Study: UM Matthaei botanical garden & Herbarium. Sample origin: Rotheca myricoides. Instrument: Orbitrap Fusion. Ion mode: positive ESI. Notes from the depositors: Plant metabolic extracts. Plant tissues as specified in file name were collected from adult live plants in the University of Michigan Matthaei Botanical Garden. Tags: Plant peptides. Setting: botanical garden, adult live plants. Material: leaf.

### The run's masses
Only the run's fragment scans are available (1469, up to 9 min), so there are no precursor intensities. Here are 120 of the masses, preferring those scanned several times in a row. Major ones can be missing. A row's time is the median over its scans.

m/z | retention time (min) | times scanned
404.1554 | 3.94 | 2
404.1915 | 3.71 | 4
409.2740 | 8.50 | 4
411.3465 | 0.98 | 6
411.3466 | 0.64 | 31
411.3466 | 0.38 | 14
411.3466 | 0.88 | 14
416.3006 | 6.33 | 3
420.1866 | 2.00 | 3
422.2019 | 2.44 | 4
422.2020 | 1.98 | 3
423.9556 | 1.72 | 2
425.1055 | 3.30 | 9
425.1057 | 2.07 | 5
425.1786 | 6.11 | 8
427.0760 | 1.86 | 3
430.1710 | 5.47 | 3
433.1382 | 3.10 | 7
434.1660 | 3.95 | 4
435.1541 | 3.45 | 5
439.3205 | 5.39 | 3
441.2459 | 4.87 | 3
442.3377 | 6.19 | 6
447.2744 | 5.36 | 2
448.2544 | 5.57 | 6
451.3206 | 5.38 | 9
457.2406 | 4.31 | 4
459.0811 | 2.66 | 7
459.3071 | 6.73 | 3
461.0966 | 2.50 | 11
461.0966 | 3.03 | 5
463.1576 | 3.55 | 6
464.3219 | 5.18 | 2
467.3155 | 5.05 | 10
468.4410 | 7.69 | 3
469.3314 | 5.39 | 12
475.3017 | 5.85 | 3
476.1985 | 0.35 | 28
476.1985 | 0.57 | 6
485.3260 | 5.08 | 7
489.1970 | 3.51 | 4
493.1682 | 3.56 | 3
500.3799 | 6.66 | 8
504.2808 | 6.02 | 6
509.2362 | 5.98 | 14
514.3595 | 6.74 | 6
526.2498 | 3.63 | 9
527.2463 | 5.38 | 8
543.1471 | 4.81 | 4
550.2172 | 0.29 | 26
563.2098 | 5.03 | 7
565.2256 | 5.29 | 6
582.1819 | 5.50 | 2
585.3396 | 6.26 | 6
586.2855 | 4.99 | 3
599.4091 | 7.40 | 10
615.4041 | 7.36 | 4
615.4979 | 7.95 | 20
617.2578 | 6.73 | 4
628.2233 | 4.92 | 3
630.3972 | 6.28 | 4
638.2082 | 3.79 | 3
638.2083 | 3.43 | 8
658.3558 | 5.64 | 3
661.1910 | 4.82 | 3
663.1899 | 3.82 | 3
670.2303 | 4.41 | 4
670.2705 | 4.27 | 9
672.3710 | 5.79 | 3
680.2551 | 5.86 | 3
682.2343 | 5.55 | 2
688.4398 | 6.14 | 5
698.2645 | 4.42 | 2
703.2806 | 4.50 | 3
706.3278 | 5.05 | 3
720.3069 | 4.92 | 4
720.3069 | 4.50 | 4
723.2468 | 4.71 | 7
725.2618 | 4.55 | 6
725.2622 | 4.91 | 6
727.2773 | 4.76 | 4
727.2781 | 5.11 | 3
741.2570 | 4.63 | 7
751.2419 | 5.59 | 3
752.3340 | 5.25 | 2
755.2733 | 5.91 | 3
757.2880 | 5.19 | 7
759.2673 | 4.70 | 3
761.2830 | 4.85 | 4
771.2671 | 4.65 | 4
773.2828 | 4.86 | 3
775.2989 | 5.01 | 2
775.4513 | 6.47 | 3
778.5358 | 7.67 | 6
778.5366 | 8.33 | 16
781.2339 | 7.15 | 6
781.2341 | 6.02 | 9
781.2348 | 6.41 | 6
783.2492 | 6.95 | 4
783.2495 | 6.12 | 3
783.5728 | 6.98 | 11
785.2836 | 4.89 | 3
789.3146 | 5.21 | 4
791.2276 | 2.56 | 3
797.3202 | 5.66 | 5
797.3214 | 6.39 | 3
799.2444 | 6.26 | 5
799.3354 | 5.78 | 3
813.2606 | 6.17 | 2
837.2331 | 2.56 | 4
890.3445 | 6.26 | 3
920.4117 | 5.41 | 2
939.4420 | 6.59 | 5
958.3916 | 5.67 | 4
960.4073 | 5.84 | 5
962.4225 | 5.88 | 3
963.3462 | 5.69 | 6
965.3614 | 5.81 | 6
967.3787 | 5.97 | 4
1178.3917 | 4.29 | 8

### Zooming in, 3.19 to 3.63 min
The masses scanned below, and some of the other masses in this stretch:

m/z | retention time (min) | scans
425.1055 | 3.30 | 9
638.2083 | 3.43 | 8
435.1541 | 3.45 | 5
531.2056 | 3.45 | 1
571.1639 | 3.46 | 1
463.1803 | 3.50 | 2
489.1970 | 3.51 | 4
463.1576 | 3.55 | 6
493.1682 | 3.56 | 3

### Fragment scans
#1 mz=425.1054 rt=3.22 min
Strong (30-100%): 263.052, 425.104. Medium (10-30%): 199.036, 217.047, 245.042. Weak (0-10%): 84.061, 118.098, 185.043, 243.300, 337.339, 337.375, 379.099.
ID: Likely formula C17H22O11 ([M+Na]+, ion C17H22NaO11+). Estimated probability 0.98. Likely class: Prenol lipids.
Ranked candidates for C17H22O11 [M+Na]+: O=COCC1=CCC2C(C(=O)O)=COC(OC3OC(CO)C(O)C(O)C3O)C12 (in silico), p=0.12; not listed, p=0.88
Fragment ions: 425.104 = precursor; 379.099 = C16H20NaO9+; 263.052 = C11H12NaO6+; 245.042 = C11H10NaO5+; 217.047 = C10H10NaO4+; 199.036 = C10H8NaO3+; 185.043 = C6H10NaO5+

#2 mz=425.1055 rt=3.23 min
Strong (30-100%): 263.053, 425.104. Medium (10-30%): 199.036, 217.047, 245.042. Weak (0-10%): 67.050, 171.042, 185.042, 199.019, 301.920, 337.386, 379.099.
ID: Likely formula C17H22O11 ([M+Na]+, ion C17H22NaO11+). Estimated probability 0.98.
Ranked candidates for C17H22O11 [M+Na]+: O=COCC1=CCC2C(C(=O)O)=COC(OC3OC(CO)C(O)C(O)C3O)C12 (in silico), p=0.12; not listed, p=0.88
Fragment ions: 425.104 = precursor; 379.099 = C16H20NaO9+; 263.053 = C11H12NaO6+; 245.042 = C11H10NaO5+; 217.047 = C10H10NaO4+; 199.036 = C10H8NaO3+; 185.042 = C6H10NaO5+; 171.042 = C9H8NaO2+

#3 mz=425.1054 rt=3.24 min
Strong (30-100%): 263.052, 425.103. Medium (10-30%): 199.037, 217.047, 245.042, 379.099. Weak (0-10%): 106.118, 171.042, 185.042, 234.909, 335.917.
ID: Likely formula C17H22O11 ([M+Na]+, ion C17H22NaO11+). Estimated probability 0.98. Likely class: Prenol lipids.
Ranked candidates for C17H22O11 [M+Na]+: O=COCC1=CCC2C(C(=O)O)=COC(OC3OC(CO)C(O)C(O)C3O)C12 (in silico), p=0.12; not listed, p=0.88
Fragment ions: 425.103 = precursor; 379.099 = C16H20NaO9+; 263.052 = C11H12NaO6+; 245.042 = C11H10NaO5+; 217.047 = C10H10NaO4+; 199.037 = C10H8NaO3+; 185.042 = C6H10NaO5+; 171.042 = C9H8NaO2+

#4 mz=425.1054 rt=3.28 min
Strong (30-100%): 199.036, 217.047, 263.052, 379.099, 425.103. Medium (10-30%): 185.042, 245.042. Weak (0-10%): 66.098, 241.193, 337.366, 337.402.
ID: Losses from the precursor: C6H10O5 to 263.052, C6H12O6 to 245.042. Candidate ion formulas, none certain: C17H22NaO11+, score 0.82. If right, neutral C17H22O11, [M+Na]+. Assuming C17H22NaO11+: fragments: 379.099 C16H20NaO9+, 263.052 C11H12NaO6+, 245.042 C11H10NaO5+, 217.047 C10H10NaO4+, 199.036 C10H8NaO3+, 185.042 C6H10NaO5+. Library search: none. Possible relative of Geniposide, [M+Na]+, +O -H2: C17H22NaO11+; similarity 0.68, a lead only.

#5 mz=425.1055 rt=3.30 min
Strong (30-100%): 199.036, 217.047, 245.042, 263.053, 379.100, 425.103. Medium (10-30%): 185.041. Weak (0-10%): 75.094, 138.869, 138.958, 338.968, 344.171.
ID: Likely formula C17H22O11 ([M+Na]+, ion C17H22NaO11+). Estimated probability 0.99. Likely class: Prenol lipids.
Ranked candidates for C17H22O11 [M+Na]+: O=COCC1=CCC2C(C(=O)O)=COC(OC3OC(CO)C(O)C(O)C3O)C12 (in silico), p=0.12; not listed, p=0.88
Fragment ions: 425.103 = precursor; 379.100 = C16H20NaO9+; 263.053 = C11H12NaO6+; 245.042 = C11H10NaO5+; 217.047 = C10H10NaO4+; 199.036 = C10H8NaO3+; 185.041 = C6H10NaO5+

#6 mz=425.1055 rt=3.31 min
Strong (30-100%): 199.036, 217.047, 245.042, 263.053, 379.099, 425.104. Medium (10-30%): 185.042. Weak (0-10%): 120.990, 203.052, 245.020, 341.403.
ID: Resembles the [M+Na]+ spectrum of Geniposide (COC(=O)C1=COC(OC2OC(CO)C(O)C(O)C2O)C2C(CO)=CCC12, m/z 411.1262); the precursor differs by +O -H2. Formula C17H22O11, [M+Na]+. The scaffold is a hypothesis.
Fragment ions: 425.104 = precursor; 379.099 = C16H20NaO9+; 263.053 = C11H12NaO6+; 245.042 = C11H10NaO5+; 217.047 = C10H10NaO4+; 203.052 = C6H12NaO6+; 199.036 = C10H8NaO3+; 185.042 = C6H10NaO5+

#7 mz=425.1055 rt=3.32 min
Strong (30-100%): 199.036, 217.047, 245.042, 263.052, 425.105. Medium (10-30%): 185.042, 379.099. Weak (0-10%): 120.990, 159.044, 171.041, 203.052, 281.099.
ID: Level 3: related to the [M+Na]+ ion of Geniposide, COC(=O)C1=COC(OC2OC(CO)C(O)C(O)C2O)C2C(CO)=CCC12, with +O -H2 (+13.9793 Da). Ion C17H22NaO11+, neutral C17H22O11. The link is tentative.
Fragment ions: 425.105 = precursor; 379.099 = C16H20NaO9+; 263.052 = C11H12NaO6+; 245.042 = C11H10NaO5+; 217.047 = C10H10NaO4+; 203.052 = C6H12NaO6+; 199.036 = C10H8NaO3+; 185.042 = C6H10NaO5+

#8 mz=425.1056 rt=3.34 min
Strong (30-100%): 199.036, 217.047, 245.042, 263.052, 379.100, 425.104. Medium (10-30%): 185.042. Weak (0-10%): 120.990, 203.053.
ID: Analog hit: Geniposide | COC(=O)C1=COC(OC2OC(CO)C(O)C(O)C2O)C2C(CO)=CCC12 | [M+Na]+ | delta +13.9793 | +O -H2. Ion C17H22NaO11+, neutral C17H22O11. The scaffold is a hypothesis.
Fragment ions: 425.104 = precursor; 379.100 = C16H20NaO9+; 263.052 = C11H12NaO6+; 245.042 = C11H10NaO5+; 217.047 = C10H10NaO4+; 203.053 = C6H12NaO6+; 199.036 = C10H8NaO3+; 185.042 = C6H10NaO5+

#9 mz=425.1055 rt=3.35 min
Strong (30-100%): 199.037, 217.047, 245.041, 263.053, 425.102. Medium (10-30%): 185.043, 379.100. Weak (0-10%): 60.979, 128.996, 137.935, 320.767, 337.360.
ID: Losses from the precursor: CH2O2 to 379.100, C6H10O5 to 263.053, C6H12O6 to 245.041. Candidate ion formulas, none certain: C17H22NaO11+, score 0.71. If right, neutral C17H22O11, [M+Na]+. Assuming C17H22NaO11+: fragments: 379.100 C16H20NaO9+, 263.053 C11H12NaO6+, 245.041 C11H10NaO5+, 217.047 C10H10NaO4+, 199.037 C10H8NaO3+, 185.043 C6H10NaO5+. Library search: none. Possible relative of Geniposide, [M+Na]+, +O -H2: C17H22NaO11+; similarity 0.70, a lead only.

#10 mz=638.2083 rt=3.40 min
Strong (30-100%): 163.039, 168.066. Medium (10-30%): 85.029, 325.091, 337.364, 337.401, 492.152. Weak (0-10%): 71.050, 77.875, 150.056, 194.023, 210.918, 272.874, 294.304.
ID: Likely formula C29H35NO15 ([M+H]+, ion C29H36NO15+). Estimated probability 0.87.
Fragment ions: 492.152 = C23H26NO11+; 325.091 = C15H17O8+; 168.066 = C8H10NO3+; 163.039 = C9H7O3+; 150.056 = C8H8NO2+; 85.029 = C4H5O2+; 71.050 = C4H7O+

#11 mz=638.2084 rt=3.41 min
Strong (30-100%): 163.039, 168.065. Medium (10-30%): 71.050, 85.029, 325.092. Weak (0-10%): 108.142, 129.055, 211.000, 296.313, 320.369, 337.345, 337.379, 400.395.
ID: Likely formula C29H35NO15 ([M+H]+, ion C29H36NO15+). Estimated probability 0.87.
Fragment ions: 325.092 = C15H17O8+; 168.065 = C8H10NO3+; 163.039 = C9H7O3+; 129.055 = C6H9O3+; 85.029 = C4H5O2+; 71.050 = C4H7O+

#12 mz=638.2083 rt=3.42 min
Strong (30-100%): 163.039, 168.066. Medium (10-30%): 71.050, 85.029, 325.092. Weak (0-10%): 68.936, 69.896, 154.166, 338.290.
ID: Ion formula C29H36NO15+; adduct and structure open. Estimated probability 0.99.
Fragment ions: 325.092 = C15H17O8+; 168.066 = C8H10NO3+; 163.039 = C9H7O3+; 85.029 = C4H5O2+; 71.050 = C4H7O+

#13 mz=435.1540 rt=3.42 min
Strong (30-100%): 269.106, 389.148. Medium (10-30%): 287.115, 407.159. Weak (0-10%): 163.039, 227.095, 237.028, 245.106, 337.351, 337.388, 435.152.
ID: Reads as metal adduct ion. Estimated probability 0.74.

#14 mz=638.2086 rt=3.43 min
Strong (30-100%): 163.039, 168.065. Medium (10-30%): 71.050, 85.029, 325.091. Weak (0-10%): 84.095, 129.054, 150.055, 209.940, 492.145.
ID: Likely formula C29H35NO15 ([M+H]+, ion C29H36NO15+). Estimated probability 0.89.
Fragment ions: 325.091 = C15H17O8+; 168.065 = C8H10NO3+; 163.039 = C9H7O3+; 150.055 = C8H8NO2+; 129.054 = C6H9O3+; 85.029 = C4H5O2+; 71.050 = C4H7O+

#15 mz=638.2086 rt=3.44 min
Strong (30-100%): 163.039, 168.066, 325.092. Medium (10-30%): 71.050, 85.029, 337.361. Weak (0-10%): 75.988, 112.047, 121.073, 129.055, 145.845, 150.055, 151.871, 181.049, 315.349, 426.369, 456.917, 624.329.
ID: Likely formula C29H35NO15 ([M+H]+, ion C29H36NO15+). Estimated probability 0.86.
Fragment ions: 325.092 = C15H17O8+; 181.049 = C9H9O4+; 168.066 = C8H10NO3+; 163.039 = C9H7O3+; 150.055 = C8H8NO2+; 129.055 = C6H9O3+; 85.029 = C4H5O2+; 71.050 = C4H7O+

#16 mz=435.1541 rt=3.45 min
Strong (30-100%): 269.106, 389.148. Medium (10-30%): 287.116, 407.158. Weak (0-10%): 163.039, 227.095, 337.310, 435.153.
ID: Reads as metal adduct ion. Estimated probability 0.74.

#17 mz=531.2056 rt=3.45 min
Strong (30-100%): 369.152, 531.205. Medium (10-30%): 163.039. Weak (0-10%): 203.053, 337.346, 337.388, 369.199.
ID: Likely formula C22H36O13 ([M+Na]+, ion C22H36NaO13+). Estimated probability 0.97.
Fragment ions: 531.205 = precursor; 369.152 = C16H26NaO8+; 203.053 = C6H12NaO6+; 163.039 = C9H7O3+

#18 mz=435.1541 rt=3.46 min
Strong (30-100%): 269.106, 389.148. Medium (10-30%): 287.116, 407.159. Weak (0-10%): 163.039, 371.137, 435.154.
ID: Reads as metal adduct ion. Estimated probability 0.74.

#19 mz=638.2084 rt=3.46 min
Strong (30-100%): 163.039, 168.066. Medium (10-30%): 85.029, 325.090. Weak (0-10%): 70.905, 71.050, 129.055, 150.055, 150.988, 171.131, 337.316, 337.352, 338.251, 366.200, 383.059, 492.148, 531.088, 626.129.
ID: Likely formula C29H35NO15 ([M+H]+, ion C29H36NO15+). Estimated probability 0.87.
Fragment ions: 168.066 = C8H10NO3+; 163.039 = C9H7O3+; 150.055 = C8H8NO2+; 129.055 = C6H9O3+; 85.029 = C4H5O2+; 71.050 = C4H7O+

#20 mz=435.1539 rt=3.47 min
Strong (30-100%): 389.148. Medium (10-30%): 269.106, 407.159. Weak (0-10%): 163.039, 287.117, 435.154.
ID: Reads as metal adduct ion. Estimated probability 0.74.

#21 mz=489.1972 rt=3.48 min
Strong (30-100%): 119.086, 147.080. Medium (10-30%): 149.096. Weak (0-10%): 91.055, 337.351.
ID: Ion formula probably C22H33O12+. Estimated probability 0.80.
Fragment ions: 149.096 = C10H13O+; 147.080 = C10H11O+; 119.086 = C9H11+; 91.055 = C7H7+

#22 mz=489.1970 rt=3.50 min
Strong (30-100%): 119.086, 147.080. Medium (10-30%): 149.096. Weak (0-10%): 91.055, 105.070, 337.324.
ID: Ion formula probably C22H33O12+. Estimated probability 0.80.
Fragment ions: 149.096 = C10H13O+; 147.080 = C10H11O+; 119.086 = C9H11+; 91.055 = C7H7+

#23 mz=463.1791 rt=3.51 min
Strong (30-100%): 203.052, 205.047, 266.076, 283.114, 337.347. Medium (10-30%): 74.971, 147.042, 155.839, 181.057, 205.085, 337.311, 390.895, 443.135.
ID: Ion formula probably C20H31O12+. This scan alone may not settle the call.

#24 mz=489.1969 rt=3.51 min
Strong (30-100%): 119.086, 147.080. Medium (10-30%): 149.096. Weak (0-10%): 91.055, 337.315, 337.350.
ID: Ion formula probably C22H33O12+. Estimated probability 0.80.
Fragment ions: 149.096 = C10H13O+; 147.080 = C10H11O+; 119.086 = C9H11+

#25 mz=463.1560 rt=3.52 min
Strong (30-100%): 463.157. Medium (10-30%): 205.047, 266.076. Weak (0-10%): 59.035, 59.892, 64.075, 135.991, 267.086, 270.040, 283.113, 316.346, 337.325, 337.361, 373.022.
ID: [M+Na]+ of C21H28O10; best candidate, uncertain: COc1cc(C(O)C(CO)Oc2c(OC)cc(C(O)C(O)CO)cc2OC)ccc1O. This scan alone may not settle the call. Estimated probability 0.58.
Ranked candidates for C21H28O10 [M+Na]+: COc1cc(C(O)C(CO)Oc2c(OC)cc(C(O)C(O)CO)cc2OC)ccc1O, p=0.58; not listed, p=0.42
Fragment ions: 463.157 = precursor; 266.076 = C11H15NaO6+•; 205.047 = C9H10NaO4+

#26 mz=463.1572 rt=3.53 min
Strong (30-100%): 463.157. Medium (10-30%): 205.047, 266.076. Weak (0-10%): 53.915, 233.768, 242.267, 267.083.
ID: [M+Na]+ of C21H28O10; best candidate, uncertain: COc1cc(C(O)C(CO)Oc2c(OC)cc(C(O)C(O)CO)cc2OC)ccc1O. Estimated probability 0.60.
Ranked candidates for C21H28O10 [M+Na]+: COc1cc(C(O)C(CO)Oc2c(OC)cc(C(O)C(O)CO)cc2OC)ccc1O, p=0.60; not listed, p=0.40
Fragment ions: 463.157 = precursor; 267.083 = C11H16NaO6+; 266.076 = C11H15NaO6+•; 205.047 = C9H10NaO4+

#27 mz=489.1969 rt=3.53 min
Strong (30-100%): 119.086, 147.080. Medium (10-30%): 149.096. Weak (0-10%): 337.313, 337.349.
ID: Ion formula probably C22H33O12+. Estimated probability 0.80.
Fragment ions: 149.096 = C10H13O+; 147.080 = C10H11O+; 119.086 = C9H11+

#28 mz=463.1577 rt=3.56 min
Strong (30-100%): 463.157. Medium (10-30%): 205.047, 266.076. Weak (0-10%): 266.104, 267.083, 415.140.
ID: [M+Na]+ of C21H28O10; best candidate, uncertain: COc1cc(C(O)C(CO)Oc2c(OC)cc(C(O)C(O)CO)cc2OC)ccc1O. Estimated probability 0.61.
Ranked candidates for C21H28O10 [M+Na]+: COc1cc(C(O)C(CO)Oc2c(OC)cc(C(O)C(O)CO)cc2OC)ccc1O, p=0.61; not listed, p=0.39
Fragment ions: 463.157 = precursor; 267.083 = C11H16NaO6+; 266.076 = C11H15NaO6+•; 205.047 = C9H10NaO4+

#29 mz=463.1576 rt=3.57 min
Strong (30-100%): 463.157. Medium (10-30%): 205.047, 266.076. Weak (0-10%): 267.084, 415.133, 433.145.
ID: [M+Na]+ of C21H28O10; best candidate, uncertain: COc1cc(C(O)C(CO)Oc2c(OC)cc(C(O)C(O)CO)cc2OC)ccc1O. Estimated probability 0.61.
Ranked candidates for C21H28O10 [M+Na]+: COc1cc(C(O)C(CO)Oc2c(OC)cc(C(O)C(O)CO)cc2OC)ccc1O, p=0.61; not listed, p=0.39
Fragment ions: 463.157 = precursor; 267.084 = C11H16NaO6+; 266.076 = C11H15NaO6+•; 205.047 = C9H10NaO4+

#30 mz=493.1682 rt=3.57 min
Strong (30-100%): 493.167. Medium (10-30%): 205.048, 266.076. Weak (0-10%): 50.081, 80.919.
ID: Ion formula probably C22H30NaO11+. Estimated probability 0.52.
Fragment ions: 493.167 = precursor; 266.076 = C11H15NaO6+•; 205.048 = C9H10NaO4+

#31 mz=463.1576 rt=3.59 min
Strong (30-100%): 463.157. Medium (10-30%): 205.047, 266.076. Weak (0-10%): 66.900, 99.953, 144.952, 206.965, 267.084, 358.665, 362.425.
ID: [M+Na]+ of C21H28O10; best candidate, uncertain: COc1cc(C(O)C(CO)Oc2c(OC)cc(C(O)C(O)CO)cc2OC)ccc1O. Estimated probability 0.58.
Ranked candidates for C21H28O10 [M+Na]+: COc1cc(C(O)C(CO)Oc2c(OC)cc(C(O)C(O)CO)cc2OC)ccc1O, p=0.58; not listed, p=0.42
Fragment ions: 463.157 = precursor; 267.084 = C11H16NaO6+; 266.076 = C11H15NaO6+•; 205.047 = C9H10NaO4+

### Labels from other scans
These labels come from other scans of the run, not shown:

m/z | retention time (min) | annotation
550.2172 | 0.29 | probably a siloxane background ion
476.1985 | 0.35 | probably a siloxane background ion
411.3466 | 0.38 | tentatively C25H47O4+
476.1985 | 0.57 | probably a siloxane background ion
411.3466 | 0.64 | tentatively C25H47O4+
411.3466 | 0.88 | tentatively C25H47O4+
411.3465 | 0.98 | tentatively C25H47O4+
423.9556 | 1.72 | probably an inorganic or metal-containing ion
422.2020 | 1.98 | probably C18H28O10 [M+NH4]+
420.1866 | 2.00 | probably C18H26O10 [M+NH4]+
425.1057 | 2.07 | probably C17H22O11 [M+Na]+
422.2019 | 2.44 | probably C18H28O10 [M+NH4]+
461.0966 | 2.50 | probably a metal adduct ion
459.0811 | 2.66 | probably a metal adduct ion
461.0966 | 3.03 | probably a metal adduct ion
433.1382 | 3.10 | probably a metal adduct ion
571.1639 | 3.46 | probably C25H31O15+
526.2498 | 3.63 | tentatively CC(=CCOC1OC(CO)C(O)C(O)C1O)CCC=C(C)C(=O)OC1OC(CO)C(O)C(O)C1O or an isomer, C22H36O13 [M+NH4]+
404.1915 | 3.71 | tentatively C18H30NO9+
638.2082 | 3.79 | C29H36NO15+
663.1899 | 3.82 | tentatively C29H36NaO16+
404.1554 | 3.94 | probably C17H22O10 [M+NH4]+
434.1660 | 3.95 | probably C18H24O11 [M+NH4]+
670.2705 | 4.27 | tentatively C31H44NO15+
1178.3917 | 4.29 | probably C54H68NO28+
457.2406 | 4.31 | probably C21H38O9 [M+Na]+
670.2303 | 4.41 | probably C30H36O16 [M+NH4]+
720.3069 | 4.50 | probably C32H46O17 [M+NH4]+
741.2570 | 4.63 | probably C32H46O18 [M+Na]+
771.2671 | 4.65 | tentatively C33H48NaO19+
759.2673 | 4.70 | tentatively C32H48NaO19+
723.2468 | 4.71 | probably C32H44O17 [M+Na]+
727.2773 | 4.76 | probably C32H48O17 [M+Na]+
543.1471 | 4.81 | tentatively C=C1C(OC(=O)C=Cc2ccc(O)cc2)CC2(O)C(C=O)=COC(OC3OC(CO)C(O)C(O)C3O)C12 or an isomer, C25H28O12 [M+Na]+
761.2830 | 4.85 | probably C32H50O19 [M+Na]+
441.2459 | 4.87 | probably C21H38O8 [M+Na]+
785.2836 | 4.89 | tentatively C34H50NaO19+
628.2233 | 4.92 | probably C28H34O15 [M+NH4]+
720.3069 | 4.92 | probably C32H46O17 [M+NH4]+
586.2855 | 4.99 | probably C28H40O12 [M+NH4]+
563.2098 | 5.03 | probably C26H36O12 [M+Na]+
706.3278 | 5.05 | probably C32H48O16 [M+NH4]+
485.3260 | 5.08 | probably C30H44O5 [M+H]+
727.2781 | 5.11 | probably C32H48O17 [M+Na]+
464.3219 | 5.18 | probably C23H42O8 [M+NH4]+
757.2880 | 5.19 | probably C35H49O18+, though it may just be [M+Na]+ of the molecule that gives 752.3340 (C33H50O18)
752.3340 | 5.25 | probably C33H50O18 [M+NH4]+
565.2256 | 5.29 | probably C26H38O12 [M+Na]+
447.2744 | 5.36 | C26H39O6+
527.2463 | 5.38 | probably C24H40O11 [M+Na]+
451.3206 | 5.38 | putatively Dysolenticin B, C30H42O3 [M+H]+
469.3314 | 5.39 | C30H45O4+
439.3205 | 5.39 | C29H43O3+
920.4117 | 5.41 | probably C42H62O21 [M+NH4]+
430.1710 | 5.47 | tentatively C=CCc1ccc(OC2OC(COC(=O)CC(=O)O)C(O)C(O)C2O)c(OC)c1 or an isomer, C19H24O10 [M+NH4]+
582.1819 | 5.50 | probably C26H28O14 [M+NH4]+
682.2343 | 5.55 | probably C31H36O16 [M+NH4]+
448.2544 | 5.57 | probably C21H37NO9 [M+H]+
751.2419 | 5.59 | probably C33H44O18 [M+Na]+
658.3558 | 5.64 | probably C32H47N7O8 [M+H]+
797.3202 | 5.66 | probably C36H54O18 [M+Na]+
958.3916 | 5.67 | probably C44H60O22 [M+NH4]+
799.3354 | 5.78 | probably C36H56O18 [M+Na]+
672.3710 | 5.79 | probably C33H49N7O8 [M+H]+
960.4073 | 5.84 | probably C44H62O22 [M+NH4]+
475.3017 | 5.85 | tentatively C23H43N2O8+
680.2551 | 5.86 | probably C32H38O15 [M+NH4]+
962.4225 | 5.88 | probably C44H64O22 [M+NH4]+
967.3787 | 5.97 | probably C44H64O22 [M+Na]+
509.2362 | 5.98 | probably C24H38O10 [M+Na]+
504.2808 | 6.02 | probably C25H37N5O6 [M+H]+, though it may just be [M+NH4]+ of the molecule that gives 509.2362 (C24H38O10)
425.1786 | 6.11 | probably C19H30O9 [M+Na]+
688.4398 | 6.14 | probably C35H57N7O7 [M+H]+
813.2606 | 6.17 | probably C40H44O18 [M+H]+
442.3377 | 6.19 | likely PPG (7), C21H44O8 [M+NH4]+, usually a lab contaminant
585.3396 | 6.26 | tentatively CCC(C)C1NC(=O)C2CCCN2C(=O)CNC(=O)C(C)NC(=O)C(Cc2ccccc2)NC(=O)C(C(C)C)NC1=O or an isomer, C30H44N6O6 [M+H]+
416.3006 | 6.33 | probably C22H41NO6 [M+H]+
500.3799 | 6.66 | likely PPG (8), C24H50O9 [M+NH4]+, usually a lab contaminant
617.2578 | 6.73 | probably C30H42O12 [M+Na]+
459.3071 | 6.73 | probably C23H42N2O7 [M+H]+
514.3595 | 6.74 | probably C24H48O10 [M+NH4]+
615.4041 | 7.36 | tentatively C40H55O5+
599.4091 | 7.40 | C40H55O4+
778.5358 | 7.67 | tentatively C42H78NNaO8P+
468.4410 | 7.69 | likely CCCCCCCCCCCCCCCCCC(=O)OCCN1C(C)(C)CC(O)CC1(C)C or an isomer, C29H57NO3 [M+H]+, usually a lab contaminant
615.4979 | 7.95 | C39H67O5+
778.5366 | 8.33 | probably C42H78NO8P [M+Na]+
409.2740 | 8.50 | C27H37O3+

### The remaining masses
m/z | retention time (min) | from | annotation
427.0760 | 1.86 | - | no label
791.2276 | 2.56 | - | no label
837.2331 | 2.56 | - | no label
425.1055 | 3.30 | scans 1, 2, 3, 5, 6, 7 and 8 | probably C17H22O11 [M+Na]+
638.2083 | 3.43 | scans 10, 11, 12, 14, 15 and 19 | probably C29H35NO15 [M+H]+
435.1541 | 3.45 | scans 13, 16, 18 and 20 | probably a metal adduct ion
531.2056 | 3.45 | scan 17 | probably C22H36O13 [M+Na]+
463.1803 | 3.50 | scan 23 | tentatively C20H31O12+
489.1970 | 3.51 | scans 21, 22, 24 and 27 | tentatively C22H33O12+
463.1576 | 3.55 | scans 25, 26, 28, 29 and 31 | tentatively COc1cc(C(O)C(CO)Oc2c(OC)cc(C(O)C(O)CO)cc2OC)ccc1O, C21H28O10 [M+Na]+
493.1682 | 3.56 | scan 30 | tentatively C22H30NaO11+
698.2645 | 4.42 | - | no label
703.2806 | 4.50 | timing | probably [M+H]+ of the molecule that gives 720.3069 (C32H46O17)
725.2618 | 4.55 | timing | probably [M+Na]+ of the molecule that gives 720.3069 (C32H46O17)
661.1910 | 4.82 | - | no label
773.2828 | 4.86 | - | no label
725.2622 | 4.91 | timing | probably [M+Na]+ of the molecule that gives 720.3069 (C32H46O17)
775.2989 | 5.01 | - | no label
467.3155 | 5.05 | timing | probably [M+H-H2O]+ of the molecule that gives 485.3260 (C30H44O5)
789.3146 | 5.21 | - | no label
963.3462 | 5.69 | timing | probably [M+Na]+ of the molecule that gives 958.3916 (C44H60O22)
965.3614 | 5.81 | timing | probably [M+Na]+ of the molecule that gives 960.4073 (C44H62O22)
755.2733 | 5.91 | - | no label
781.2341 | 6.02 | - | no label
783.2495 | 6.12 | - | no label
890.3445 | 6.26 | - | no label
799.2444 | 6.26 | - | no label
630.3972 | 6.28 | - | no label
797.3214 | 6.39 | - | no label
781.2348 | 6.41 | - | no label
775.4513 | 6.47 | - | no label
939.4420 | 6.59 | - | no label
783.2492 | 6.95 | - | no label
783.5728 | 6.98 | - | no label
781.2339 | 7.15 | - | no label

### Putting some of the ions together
- At 4.50 min, 3 masses probably come from one molecule, C32H46O17: 720.3069 [M+NH4]+, 703.2806 [M+H]+ and 725.2618 [M+Na]+.
- At 4.92 min, 2 masses probably come from one molecule, C32H46O17: 720.3069 [M+NH4]+ and 725.2622 [M+Na]+.
- At 5.08 min, 2 masses probably come from one molecule, C30H44O5: 485.3260 [M+H]+ and 467.3155 [M+H-H2O]+.
- At 5.67 min, 2 masses probably come from one molecule, C44H60O22: 958.3916 [M+NH4]+ and 963.3462 [M+Na]+.
- At 5.84 min, 2 masses probably come from one molecule, C44H62O22: 960.4073 [M+NH4]+ and 965.3614 [M+Na]+.